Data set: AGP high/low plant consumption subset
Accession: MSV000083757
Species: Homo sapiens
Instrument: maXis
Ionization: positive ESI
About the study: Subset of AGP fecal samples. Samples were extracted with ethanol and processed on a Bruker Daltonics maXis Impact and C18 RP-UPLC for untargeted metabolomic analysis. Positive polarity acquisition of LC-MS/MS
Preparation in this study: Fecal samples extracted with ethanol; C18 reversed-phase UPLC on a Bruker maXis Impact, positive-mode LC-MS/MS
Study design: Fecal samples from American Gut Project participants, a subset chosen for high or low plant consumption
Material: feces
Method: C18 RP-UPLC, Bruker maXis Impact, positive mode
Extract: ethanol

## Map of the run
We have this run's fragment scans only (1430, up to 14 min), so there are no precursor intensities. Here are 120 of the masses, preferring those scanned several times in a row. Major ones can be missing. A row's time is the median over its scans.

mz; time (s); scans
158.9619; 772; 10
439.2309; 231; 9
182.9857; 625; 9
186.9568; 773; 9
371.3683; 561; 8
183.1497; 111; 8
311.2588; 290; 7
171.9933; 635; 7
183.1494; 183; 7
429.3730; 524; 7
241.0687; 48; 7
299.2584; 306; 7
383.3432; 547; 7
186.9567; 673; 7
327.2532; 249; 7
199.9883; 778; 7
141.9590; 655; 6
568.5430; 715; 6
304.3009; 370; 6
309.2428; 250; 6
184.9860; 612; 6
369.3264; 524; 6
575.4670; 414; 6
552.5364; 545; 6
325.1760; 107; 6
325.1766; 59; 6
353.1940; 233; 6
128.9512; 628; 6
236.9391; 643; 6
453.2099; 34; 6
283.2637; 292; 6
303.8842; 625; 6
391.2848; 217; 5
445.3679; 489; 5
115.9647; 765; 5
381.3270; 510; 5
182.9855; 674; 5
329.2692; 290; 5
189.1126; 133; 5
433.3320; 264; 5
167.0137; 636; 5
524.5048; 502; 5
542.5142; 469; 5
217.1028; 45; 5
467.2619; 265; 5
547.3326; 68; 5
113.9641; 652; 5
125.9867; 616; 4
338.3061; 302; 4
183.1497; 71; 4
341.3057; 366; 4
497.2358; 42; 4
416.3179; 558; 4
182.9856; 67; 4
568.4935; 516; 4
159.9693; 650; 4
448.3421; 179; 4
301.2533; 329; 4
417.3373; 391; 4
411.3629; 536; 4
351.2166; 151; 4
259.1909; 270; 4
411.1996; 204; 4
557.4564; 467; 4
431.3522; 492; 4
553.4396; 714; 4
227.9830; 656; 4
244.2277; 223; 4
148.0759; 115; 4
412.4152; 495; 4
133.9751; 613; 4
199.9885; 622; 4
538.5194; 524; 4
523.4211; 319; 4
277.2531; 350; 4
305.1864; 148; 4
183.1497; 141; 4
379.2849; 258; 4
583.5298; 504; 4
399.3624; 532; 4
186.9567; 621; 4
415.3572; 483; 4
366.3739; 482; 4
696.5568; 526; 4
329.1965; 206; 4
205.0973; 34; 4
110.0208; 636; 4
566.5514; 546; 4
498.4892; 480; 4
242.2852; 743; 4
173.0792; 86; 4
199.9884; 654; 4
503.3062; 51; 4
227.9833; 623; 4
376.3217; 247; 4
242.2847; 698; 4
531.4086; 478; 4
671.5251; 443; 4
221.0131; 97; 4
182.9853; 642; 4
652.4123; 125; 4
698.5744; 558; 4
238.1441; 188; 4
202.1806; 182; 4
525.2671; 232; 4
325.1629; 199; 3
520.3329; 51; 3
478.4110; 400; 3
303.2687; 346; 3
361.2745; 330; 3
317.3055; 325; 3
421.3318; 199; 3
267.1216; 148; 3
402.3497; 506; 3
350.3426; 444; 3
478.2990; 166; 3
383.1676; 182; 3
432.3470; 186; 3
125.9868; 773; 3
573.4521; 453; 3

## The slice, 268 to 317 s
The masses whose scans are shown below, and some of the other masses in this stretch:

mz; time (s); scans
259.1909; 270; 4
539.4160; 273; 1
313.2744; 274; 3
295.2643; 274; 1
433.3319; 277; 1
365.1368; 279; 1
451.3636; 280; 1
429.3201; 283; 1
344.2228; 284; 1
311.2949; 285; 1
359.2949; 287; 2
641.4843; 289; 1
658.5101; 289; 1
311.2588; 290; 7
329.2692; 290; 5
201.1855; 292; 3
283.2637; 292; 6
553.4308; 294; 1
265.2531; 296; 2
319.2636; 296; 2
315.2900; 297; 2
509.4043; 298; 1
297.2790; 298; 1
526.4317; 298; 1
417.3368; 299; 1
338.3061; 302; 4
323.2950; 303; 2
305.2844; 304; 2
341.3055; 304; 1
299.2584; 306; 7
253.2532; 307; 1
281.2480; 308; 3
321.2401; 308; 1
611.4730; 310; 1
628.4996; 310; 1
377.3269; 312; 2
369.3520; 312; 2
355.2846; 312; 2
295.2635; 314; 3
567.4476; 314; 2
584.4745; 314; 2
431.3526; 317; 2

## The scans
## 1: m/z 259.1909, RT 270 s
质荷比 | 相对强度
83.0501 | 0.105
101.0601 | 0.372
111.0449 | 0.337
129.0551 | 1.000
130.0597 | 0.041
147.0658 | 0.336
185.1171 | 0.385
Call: Putatively dibutyladipate (C14H26O4, [M+H]+): CCCCOC(=O)CCCCC(=O)OCCCC

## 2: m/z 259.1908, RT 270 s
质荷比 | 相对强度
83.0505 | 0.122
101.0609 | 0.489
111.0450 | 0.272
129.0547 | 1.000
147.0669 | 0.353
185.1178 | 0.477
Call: Ion formula probably C14H27O4+. This spectrum alone may not be enough to confirm it. Estimated probability 0.72.

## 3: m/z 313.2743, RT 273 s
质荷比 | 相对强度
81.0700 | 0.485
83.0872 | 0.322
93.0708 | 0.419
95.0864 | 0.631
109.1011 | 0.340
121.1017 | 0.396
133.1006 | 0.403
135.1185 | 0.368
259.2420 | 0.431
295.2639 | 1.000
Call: Neutral losses: H2O to 295.2639. Assigned ions: 295.2639 C19H35O2+, 121.1017 C9H13+, 109.1011 C8H13+, 95.0864 C7H11+, 93.0708 C7H9+, 81.0700 C6H9+. C19H37O3+; most likely C19H36O3 as [M+H]+. No structure assigned. Estimated probability 0.79.

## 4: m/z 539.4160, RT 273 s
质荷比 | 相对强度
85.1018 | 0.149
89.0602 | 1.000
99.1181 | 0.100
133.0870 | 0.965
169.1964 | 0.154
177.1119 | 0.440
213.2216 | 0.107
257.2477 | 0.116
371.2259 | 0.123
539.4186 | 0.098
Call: Peaks explained: 257.2477 C16H33O2+, 213.2216 C14H29O+, 169.1964 C12H25+, 133.0870 C6H13O3+, 89.0602 C4H9O2+, 85.1018 C6H13+. C28H59O9+; most likely C28H58O9 as [M+H]+. No structure assigned. Estimated probability 0.96. Class: Organooxygen compounds.
Chance of each structure for C28H58O9 [M+H]+: Octaethylene glycol monododecyl ether, CCCCCCCCCCCCOCCOCCOCCOCCOCCOCCOCCOCCO (0.50); not listed (0.50)

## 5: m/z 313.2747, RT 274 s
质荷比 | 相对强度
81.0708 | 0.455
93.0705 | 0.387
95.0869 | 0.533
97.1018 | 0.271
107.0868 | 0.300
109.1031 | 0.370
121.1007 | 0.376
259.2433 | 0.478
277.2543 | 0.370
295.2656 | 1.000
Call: Neutral losses: H2O to 295.2656, 2 H2O to 277.2543, 3 H2O to 259.2433. C19H37O3+; most likely C19H36O3 as [M+H]+. No structure assigned. Estimated probability 0.79.

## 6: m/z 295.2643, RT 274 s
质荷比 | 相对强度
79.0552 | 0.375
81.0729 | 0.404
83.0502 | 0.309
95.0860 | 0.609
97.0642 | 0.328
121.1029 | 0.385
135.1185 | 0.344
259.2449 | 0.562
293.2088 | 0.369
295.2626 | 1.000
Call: Comes out with scan 3, and the two masses fit one molecule, C19H36O3, as [M+H]+ there and [M+H-H2O]+ here. From this scan alone: Neutral losses: 2 H2O to 259.2449. By mass alone: 95.0860 C7H11+.

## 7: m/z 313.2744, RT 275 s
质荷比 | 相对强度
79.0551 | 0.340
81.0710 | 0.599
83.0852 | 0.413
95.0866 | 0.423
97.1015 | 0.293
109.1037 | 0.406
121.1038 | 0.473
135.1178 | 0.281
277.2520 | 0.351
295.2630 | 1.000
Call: Ion formula probably C19H37O3+. Another ion of the same compound would help confirm this.

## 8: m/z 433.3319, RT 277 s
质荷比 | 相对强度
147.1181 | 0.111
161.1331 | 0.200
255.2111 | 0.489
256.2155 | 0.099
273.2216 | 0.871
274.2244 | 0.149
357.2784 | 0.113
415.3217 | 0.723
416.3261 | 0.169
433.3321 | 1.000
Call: Neutral losses: H2O to 415.3217. [M+H]+ of C27H44O4; a weak lead is Barbourgenin, CC1C2C(CC3C4CCC5CC(O)CCC5(C)C4CCC32C)OC12CCC(CO)CO2 or something close to it. Estimated probability 0.50.

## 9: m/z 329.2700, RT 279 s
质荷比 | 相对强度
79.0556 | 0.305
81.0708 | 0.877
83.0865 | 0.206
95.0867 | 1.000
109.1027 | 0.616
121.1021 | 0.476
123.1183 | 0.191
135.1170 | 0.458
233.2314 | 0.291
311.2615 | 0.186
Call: Neutral losses: H2O to 311.2615. By mass alone: 121.1021 C9H13+.

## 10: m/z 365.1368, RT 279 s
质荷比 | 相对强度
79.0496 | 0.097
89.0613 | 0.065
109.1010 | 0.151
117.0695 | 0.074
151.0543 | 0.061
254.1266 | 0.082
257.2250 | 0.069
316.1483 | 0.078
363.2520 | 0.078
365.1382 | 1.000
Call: Ion formula probably C20H22NaO5+. Another ion of the same compound would help confirm this.

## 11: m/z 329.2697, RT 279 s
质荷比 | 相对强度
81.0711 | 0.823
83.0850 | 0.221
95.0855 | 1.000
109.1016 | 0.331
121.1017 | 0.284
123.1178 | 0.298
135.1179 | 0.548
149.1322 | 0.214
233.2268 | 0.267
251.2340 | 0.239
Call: Ion formula probably C19H37O4+. This spectrum alone may not be enough to confirm it. Estimated probability 0.61.

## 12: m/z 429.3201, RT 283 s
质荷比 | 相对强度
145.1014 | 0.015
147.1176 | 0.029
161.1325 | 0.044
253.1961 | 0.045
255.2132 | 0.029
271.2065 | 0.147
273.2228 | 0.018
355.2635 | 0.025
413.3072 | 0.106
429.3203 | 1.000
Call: Ion formula probably C22H46NaO6+. Another ion of the same compound would help confirm this.

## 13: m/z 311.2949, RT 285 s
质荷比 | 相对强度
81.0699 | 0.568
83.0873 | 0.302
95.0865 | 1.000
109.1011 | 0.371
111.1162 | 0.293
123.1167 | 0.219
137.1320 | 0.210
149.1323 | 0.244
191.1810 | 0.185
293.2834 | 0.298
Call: Assigned ions: 149.1323 C11H17+, 109.1011 C8H13+, 95.0865 C7H11+, 81.0699 C6H9+. The ion is C20H39O2+.

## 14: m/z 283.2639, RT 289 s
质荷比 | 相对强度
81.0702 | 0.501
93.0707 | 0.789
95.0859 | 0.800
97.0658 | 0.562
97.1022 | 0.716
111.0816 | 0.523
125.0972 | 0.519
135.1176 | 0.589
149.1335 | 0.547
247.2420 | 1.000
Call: Assigned product ions: 97.1022 C7H13+, 95.0859 C7H11+, 93.0707 C7H9+. The ion is C18H35O2+. May be an in-source fragment. Estimated probability 1.00.

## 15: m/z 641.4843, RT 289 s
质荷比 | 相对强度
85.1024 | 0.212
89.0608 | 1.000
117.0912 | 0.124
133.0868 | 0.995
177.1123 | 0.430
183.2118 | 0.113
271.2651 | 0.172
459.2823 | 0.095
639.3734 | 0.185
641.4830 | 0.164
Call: Peaks explained: 133.0868 C6H13O3+, 89.0608 C4H9O2+. [M+H]+ of C33H68O11; a weak lead is C13-Alcohol-10-ethoxylate, CCCCCCCCCCCCCOCCOCCOCCOCCOCCOCCOCCOCCOCCOCCO or something close to it. Estimated probability 0.51. Class: Organooxygen compounds.
Chance of each structure for C33H68O11 [M+H]+: C13-Alcohol-10-ethoxylate, CCCCCCCCCCCCCOCCOCCOCCOCCOCCOCCOCCOCCOCCOCCO (0.34); CC(C)CCCCCCCCCCOCCOCCOCCOCCOCCOCCOCCOCCOCCOCCO (0.03); not listed (0.63)

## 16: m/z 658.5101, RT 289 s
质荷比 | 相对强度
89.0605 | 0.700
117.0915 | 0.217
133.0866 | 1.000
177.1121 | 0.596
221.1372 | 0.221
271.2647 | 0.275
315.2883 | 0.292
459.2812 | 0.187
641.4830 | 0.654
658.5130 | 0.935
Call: Appears at about the same time as scan 15, and together they fit one molecule, C33H68O11, as [M+H]+ there and [M+NH4]+ here. Fragments: 459.2812 C20H43O11+, 271.2647 C17H35O2+, 177.1121 C8H17O4+, 133.0866 C6H13O3+, 117.0915 C6H13O2+, 89.0605 C4H9O2+. [M+NH4]+ of C33H68O11; a weak lead is C13-Alcohol-10-ethoxylate, CCCCCCCCCCCCCOCCOCCOCCOCCOCCOCCOCCOCCOCCOCCO or something close to it. Estimated probability 0.52. Class: Organooxygen compounds.
Chance of each structure for C33H68O11 [M+NH4]+: C13-Alcohol-10-ethoxylate, CCCCCCCCCCCCCOCCOCCOCCOCCOCCOCCOCCOCCOCCOCCO (0.22); CC(C)CCCCCCCCCCOCCOCCOCCOCCOCCOCCOCCOCCOCCOCCO (0.07); not listed (0.71)

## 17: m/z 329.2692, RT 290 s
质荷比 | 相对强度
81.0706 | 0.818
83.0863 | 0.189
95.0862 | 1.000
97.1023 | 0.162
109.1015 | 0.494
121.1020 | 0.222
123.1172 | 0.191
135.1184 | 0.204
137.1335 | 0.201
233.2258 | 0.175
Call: Assigned ions: 95.0862 C7H11+, 81.0706 C6H9+. [M+H]+ of C19H36O4; a weak lead is Avocadene 1-acetate, C=CCCCCCCCCCCCC(O)CC(O)COC(C)=O or something close to it. Estimated probability 0.67. Class: Fatty Acyls.

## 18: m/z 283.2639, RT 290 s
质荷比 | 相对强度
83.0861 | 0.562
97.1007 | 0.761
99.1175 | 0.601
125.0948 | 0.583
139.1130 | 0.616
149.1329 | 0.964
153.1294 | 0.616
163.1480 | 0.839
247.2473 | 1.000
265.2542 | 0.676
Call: Neutral losses: H2O to 265.2542. The ion is C18H35O2+. A better scan would help confirm this.

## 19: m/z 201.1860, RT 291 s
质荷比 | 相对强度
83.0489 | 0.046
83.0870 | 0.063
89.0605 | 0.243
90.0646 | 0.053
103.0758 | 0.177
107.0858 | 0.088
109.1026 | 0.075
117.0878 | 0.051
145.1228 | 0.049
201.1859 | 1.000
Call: Neutral losses: C4H8 to 145.1228. By mass alone: 145.1228 C8H17O2+, 103.0758 C5H11O2+, 89.0605 C4H9O2+. Often a marker: 89.0605 (polyethylene glycol unit); isomers are possible.

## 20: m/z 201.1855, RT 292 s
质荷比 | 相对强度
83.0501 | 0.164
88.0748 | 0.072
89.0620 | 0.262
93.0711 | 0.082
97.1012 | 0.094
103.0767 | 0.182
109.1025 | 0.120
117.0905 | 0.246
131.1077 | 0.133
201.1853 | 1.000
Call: C12H25O2+; most likely C12H24O2 as [M+H]+. No structure assigned.

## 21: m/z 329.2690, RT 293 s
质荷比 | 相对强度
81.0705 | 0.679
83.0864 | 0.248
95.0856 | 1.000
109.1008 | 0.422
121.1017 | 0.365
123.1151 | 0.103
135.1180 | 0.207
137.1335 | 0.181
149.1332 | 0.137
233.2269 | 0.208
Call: Fragment formulas: 109.1008 C8H13+, 95.0856 C7H11+, 81.0705 C6H9+. [M+H]+ of C19H36O4; a weak lead is Avocadene 1-acetate, C=CCCCCCCCCCCCC(O)CC(O)COC(C)=O or something close to it. Estimated probability 0.66. Class: Fatty Acyls.

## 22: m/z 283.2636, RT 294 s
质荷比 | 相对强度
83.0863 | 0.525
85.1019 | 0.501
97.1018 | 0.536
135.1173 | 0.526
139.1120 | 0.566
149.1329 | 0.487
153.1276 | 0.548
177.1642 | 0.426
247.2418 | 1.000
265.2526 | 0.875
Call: Fragments: 153.1276 C10H17O+, 139.1120 C9H15O+, 135.1173 C10H15+, 97.1018 C7H13+. The ion is C18H35O2+. Estimated probability 1.00.

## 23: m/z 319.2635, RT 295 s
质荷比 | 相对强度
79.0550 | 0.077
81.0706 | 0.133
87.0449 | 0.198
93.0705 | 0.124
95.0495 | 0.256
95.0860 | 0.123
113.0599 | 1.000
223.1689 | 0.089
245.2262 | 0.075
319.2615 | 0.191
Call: Peaks explained: 113.0599 C6H9O2+, 95.0860 C7H11+, 95.0495 C6H7O+, 93.0705 C7H9+, 87.0449 C4H7O2+, 81.0706 C6H9+. The ion is C21H35O2+. Estimated probability 1.00.

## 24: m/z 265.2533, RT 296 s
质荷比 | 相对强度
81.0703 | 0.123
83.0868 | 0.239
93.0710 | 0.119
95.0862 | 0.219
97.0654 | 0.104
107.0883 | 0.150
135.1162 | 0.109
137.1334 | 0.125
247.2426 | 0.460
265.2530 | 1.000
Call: Neutral losses: H2O to 247.2426. Ion formula probably C18H33O+. A better scan would help confirm this. Estimated probability 0.72.

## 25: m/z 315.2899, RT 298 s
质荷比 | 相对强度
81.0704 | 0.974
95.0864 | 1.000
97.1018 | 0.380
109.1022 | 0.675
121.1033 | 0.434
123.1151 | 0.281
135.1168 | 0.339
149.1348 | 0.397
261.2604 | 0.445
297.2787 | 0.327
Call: C19H39O3+; most likely C19H38O3 as [M+H]+. No structure assigned. Estimated probability 0.91.

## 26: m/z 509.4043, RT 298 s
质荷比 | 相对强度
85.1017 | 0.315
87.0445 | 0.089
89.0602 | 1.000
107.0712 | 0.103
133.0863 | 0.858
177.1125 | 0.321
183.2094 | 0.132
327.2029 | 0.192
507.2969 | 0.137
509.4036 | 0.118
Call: Assigned product ions: 327.2029 C14H31O8+, 107.0712 C4H11O3+, 85.1017 C6H13+. C27H57O8+; most likely C27H56O8 as [M+H]+. No structure assigned. Estimated probability 0.95. Class: Organooxygen compounds.
Chance of each structure for C27H56O8 [M+H]+: CCCCCCCCCCCCCOCCOCCOCCOCCOCCOCCOCCO (0.13); CC(C)CCCCCCCCCCOCCOCCOCCOCCOCCOCCOCCO (0.09); not listed (0.78)

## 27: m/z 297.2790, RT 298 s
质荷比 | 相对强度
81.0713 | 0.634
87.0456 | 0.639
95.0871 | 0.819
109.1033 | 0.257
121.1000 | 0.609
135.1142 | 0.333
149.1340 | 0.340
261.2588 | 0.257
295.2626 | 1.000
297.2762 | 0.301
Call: Elutes with scan 25, and the two masses fit one molecule, C19H38O3, as [M+H]+ there and [M+H-H2O]+ here. That would make the ion C19H37O2+.

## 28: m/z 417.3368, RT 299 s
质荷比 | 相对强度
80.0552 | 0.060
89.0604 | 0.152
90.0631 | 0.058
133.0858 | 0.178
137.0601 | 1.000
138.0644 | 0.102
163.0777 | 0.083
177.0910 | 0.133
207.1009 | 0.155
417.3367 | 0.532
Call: Ion formula probably C27H45O3+. Estimated probability 0.82.

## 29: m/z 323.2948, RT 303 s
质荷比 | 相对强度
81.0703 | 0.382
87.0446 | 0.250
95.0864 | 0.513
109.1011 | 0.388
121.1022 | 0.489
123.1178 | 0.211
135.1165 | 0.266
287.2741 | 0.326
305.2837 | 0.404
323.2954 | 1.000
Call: The ion is C21H39O2+. Estimated probability 0.99.

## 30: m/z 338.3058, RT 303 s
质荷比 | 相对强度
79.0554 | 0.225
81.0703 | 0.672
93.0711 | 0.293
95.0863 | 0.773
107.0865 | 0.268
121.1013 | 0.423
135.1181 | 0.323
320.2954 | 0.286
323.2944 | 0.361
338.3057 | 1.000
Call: Neutral losses: H2O to 320.2954. C21H40NO2+; most likely C21H39NO2 as [M+H]+. No structure assigned. Estimated probability 0.80.

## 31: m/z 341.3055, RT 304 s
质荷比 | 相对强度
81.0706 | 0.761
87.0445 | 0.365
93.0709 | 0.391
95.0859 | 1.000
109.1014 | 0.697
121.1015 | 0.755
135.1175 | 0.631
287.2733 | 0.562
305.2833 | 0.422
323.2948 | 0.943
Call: C21H41O3+; most likely C21H40O3 as [M+H]+. No structure assigned. Estimated probability 0.98.
Chance of each structure for C21H40O3 [M+H]+: henicosa-12,15-diene-1,2,4-triol, CCCCCC=CCC=CCCCCCCCC(O)CC(O)CO (0.27); henicosa-12,15-diene-1,2,3-triol, CCCCCC=CCC=CCCCCCCCCC(O)C(O)CO (0.05); not listed (0.68)

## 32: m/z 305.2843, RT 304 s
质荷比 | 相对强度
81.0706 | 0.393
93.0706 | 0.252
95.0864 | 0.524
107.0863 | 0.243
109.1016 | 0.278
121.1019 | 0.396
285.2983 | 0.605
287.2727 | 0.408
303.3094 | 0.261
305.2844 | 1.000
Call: Elutes with scan 31, and together they fit one molecule, C21H40O3, as [M+H]+ there and [M+H-2H2O]+ here. The ion is then C21H37O+.

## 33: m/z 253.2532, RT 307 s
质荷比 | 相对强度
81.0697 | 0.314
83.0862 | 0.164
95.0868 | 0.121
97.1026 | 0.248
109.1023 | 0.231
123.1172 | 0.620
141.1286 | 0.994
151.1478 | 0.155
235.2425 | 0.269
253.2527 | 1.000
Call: Neutral losses: H2O to 235.2425. C17H33O+; most likely C17H32O as [M+H]+. No structure assigned. Estimated probability 0.89.

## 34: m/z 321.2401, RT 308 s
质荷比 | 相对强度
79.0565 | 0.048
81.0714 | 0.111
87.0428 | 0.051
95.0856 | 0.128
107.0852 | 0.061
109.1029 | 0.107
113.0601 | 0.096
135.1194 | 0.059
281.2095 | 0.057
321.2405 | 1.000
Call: The ion is C18H34NaO3+. Another ion of the same compound would help confirm this.

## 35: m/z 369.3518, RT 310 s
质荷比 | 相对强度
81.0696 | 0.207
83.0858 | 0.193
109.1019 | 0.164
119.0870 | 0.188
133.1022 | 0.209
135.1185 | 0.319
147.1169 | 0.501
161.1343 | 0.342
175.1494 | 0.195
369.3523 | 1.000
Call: By mass alone: 133.1022 C10H13+, 109.1019 C8H13+, 83.0858 C6H11+.

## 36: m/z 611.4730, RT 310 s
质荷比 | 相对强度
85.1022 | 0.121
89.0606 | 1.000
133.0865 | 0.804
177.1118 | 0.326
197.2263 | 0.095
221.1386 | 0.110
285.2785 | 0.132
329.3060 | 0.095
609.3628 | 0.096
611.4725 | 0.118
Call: [M+H]+ of C32H66O10; a weak lead is CCCCCCCCCCCCCCOCCOCCOCCOCCOCCOCCOCCOCCOCCO or something close to it. Estimated probability 0.51. Class: Organooxygen compounds.
Chance of each structure for C32H66O10 [M+H]+: CCCCCCCCCCCCCCOCCOCCOCCOCCOCCOCCOCCOCCOCCO (0.30); not listed (0.70)

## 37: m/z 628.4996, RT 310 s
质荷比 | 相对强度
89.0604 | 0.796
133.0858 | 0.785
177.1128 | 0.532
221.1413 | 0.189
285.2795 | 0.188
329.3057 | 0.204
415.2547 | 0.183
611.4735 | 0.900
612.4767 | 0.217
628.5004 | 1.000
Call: Appears at about the same time as scan 36, and together they fit one molecule, C32H66O10, as [M+H]+ there and [M+NH4]+ here. So this ion is probably C32H70NO10+.

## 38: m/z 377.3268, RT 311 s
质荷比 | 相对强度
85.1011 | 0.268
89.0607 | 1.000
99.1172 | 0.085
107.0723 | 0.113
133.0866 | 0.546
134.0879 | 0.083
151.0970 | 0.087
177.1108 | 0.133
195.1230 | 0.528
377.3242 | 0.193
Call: C21H45O5+; most likely C21H44O5 as [M+H]+. No structure assigned. Estimated probability 0.98. Class: Organooxygen compounds.
Chance of each structure for C21H44O5 [M+H]+: 2-[2-[2-(2-tridecoxyethoxy)ethoxy]ethoxy]ethanol, CCCCCCCCCCCCCOCCOCCOCCOCCO (0.43); 2-[2-[2-[2-(11-methyldodecoxy)ethoxy]ethoxy]ethoxy]ethanol, CC(C)CCCCCCCCCCOCCOCCOCCOCCO (0.05); not listed (0.52)

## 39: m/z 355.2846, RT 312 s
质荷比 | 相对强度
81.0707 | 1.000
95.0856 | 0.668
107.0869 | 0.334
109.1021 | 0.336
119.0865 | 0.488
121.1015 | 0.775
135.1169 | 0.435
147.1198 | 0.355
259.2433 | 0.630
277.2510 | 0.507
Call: C21H39O4+; most likely C21H38O4 as [M+H]+. No structure assigned. Estimated probability 0.73.

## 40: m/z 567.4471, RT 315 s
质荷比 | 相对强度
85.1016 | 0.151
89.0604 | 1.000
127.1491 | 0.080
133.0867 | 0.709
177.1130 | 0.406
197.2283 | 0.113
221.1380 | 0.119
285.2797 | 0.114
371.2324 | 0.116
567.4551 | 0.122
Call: C30H63O9+; most likely C30H62O9 as [M+H]+. No structure assigned. Estimated probability 0.95. Class: Organooxygen compounds.
Chance of each structure for C30H62O9 [M+H]+: CCCCCCCCCCCCCCOCCOCCOCCOCCOCCOCCOCCOCCO (0.49); not listed (0.51)

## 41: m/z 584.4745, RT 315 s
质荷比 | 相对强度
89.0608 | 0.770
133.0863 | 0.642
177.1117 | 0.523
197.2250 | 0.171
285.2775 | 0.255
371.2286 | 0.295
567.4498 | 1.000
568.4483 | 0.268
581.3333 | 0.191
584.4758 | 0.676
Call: Elutes with scan 40, and together they fit one molecule, C30H62O9, as [M+H]+ there and [M+NH4]+ here. Neutral losses: NH3 to 567.4498. [M+NH4]+ of C30H62O9; a weak lead is CCCCCCCCCCCCCCOCCOCCOCCOCCOCCOCCOCCOCCO or something close to it. Estimated probability 0.52.
Chance of each structure for C30H62O9 [M+NH4]+: CCCCCCCCCCCCCCOCCOCCOCCOCCOCCOCCOCCOCCO (0.41); not listed (0.59)

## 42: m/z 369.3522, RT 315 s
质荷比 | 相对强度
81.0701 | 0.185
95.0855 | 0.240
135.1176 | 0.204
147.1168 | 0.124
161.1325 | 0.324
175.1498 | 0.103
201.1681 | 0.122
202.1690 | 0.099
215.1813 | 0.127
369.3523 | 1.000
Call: Fragments: 215.1813 C16H23+, 161.1325 C12H17+, 147.1168 C11H15+, 135.1176 C10H15+, 95.0855 C7H11+, 81.0701 C6H9+. [M+H-H2O]+ of C27H46O; a weak lead is Cholesterol, CC(C)CCCC(C)C1CCC2C3CC=C4CC(O)CCC4(C)C3CCC12C or something close to it.

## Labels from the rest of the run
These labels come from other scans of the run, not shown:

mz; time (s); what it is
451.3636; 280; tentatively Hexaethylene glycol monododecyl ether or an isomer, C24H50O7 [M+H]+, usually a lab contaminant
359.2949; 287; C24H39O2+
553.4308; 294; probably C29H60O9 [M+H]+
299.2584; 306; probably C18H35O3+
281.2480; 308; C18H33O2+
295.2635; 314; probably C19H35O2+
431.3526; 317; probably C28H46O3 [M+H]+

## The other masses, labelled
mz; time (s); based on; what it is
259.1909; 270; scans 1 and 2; putatively dibutyladipate, C14H26O4 [M+H]+, usually a lab contaminant
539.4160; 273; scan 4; probably C28H58O9 [M+H]+
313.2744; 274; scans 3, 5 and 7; probably C19H36O3 [M+H]+
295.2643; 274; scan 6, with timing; probably [M+H-H2O]+ of the molecule that gives 313.2744 (C19H36O3)
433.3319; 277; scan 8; tentatively Barbourgenin or an isomer, C27H44O4 [M+H]+
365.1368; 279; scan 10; tentatively C20H22NaO5+
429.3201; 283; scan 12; tentatively C22H46NaO6+
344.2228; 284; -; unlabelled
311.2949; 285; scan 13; probably C20H39O2+
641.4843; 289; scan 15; tentatively C13-Alcohol-10-ethoxylate or an isomer, C33H68O11 [M+H]+, usually a lab contaminant
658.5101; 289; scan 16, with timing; probably [M+NH4]+ of the molecule that gives 641.4843 (tentatively C13-Alcohol-10-ethoxylate or an isomer), usually a lab contaminant
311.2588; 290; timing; probably [M+H-H2O]+ of the molecule that gives 329.2692 (tentatively Avocadene 1-acetate or an isomer)
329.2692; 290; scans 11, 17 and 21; tentatively Avocadene 1-acetate or an isomer, C19H36O4 [M+H]+
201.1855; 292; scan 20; probably C12H24O2 [M+H]+
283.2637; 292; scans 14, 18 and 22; C18H35O2+
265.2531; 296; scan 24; tentatively C18H33O+
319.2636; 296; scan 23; C21H35O2+
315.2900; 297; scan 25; probably C19H38O3 [M+H]+
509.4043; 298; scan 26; probably C27H56O8 [M+H]+
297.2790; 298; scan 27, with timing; probably [M+H-H2O]+ of the molecule that gives 315.2900 (C19H38O3)
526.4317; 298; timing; probably [M+NH4]+ of the molecule that gives 509.4043 (C27H56O8)
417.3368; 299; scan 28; tentatively C27H45O3+
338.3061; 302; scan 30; probably C21H39NO2 [M+H]+
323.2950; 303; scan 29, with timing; probably [M+H-H2O]+ of the molecule that gives 341.3055 (C21H40O3)
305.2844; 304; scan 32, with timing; probably [M+H-2H2O]+ of the molecule that gives 341.3055 (C21H40O3)
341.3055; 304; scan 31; probably C21H40O3 [M+H]+
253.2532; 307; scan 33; probably C17H32O [M+H]+
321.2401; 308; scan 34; probably C18H34NaO3+
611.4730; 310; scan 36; tentatively CCCCCCCCCCCCCCOCCOCCOCCOCCOCCOCCOCCOCCOCCO or an isomer, C32H66O10 [M+H]+, usually a lab contaminant
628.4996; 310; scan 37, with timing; probably [M+NH4]+ of the molecule that gives 611.4730 (tentatively CCCCCCCCCCCCCCOCCOCCOCCOCCOCCOCCOCCOCCOCCO or an isomer), usually a lab contaminant
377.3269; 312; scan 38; probably C21H44O5 [M+H]+
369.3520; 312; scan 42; tentatively Cholesterol or an isomer, C27H46O [M+H-H2O]+
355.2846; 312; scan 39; probably C21H38O4 [M+H]+
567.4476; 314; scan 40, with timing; probably [M+H]+ of the molecule that gives 584.4745 (tentatively CCCCCCCCCCCCCCOCCOCCOCCOCCOCCOCCOCCOCCO or an isomer), usually a lab contaminant
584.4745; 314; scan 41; tentatively CCCCCCCCCCCCCCOCCOCCOCCOCCOCCOCCOCCOCCO or an isomer, C30H62O9 [M+NH4]+, usually a lab contaminant

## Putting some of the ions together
- At 274 s, 2 masses probably come from one molecule, C19H36O3: 313.2744 [M+H]+ and 295.2643 [M+H-H2O]+.
- At 289 s, 2 masses probably come from one molecule, tentatively C13-Alcohol-10-ethoxylate or an isomer (C33H68O11), usually a lab contaminant: 641.4843 [M+H]+ and 658.5101 [M+NH4]+.
- At 290 s, 2 masses probably come from one molecule, tentatively Avocadene 1-acetate or an isomer (C19H36O4): 329.2692 [M+H]+ and 311.2588 [M+H-H2O]+.
- At 297 s, 2 masses probably come from one molecule, C19H38O3: 315.2900 [M+H]+ and 297.2790 [M+H-H2O]+.
- At 298 s, 2 masses probably come from one molecule, C27H56O8: 509.4043 [M+H]+ and 526.4317 [M+NH4]+.
- At 304 s, 3 masses probably come from one molecule, C21H40O3: 341.3055 [M+H]+, 323.2950 [M+H-H2O]+ and 305.2844 [M+H-2H2O]+.
- At 310 s, 2 masses probably come from one molecule, tentatively CCCCCCCCCCCCCCOCCOCCOCCOCCOCCOCCOCCOCCOCCO or an isomer (C32H66O10), usually a lab contaminant: 611.4730 [M+H]+ and 628.4996 [M+NH4]+.
- At 314 s, 2 masses probably come from one molecule, tentatively CCCCCCCCCCCCCCOCCOCCOCCOCCOCCOCCOCCOCCO or an isomer (C30H62O9), usually a lab contaminant: 584.4745 [M+NH4]+ and 567.4476 [M+H]+.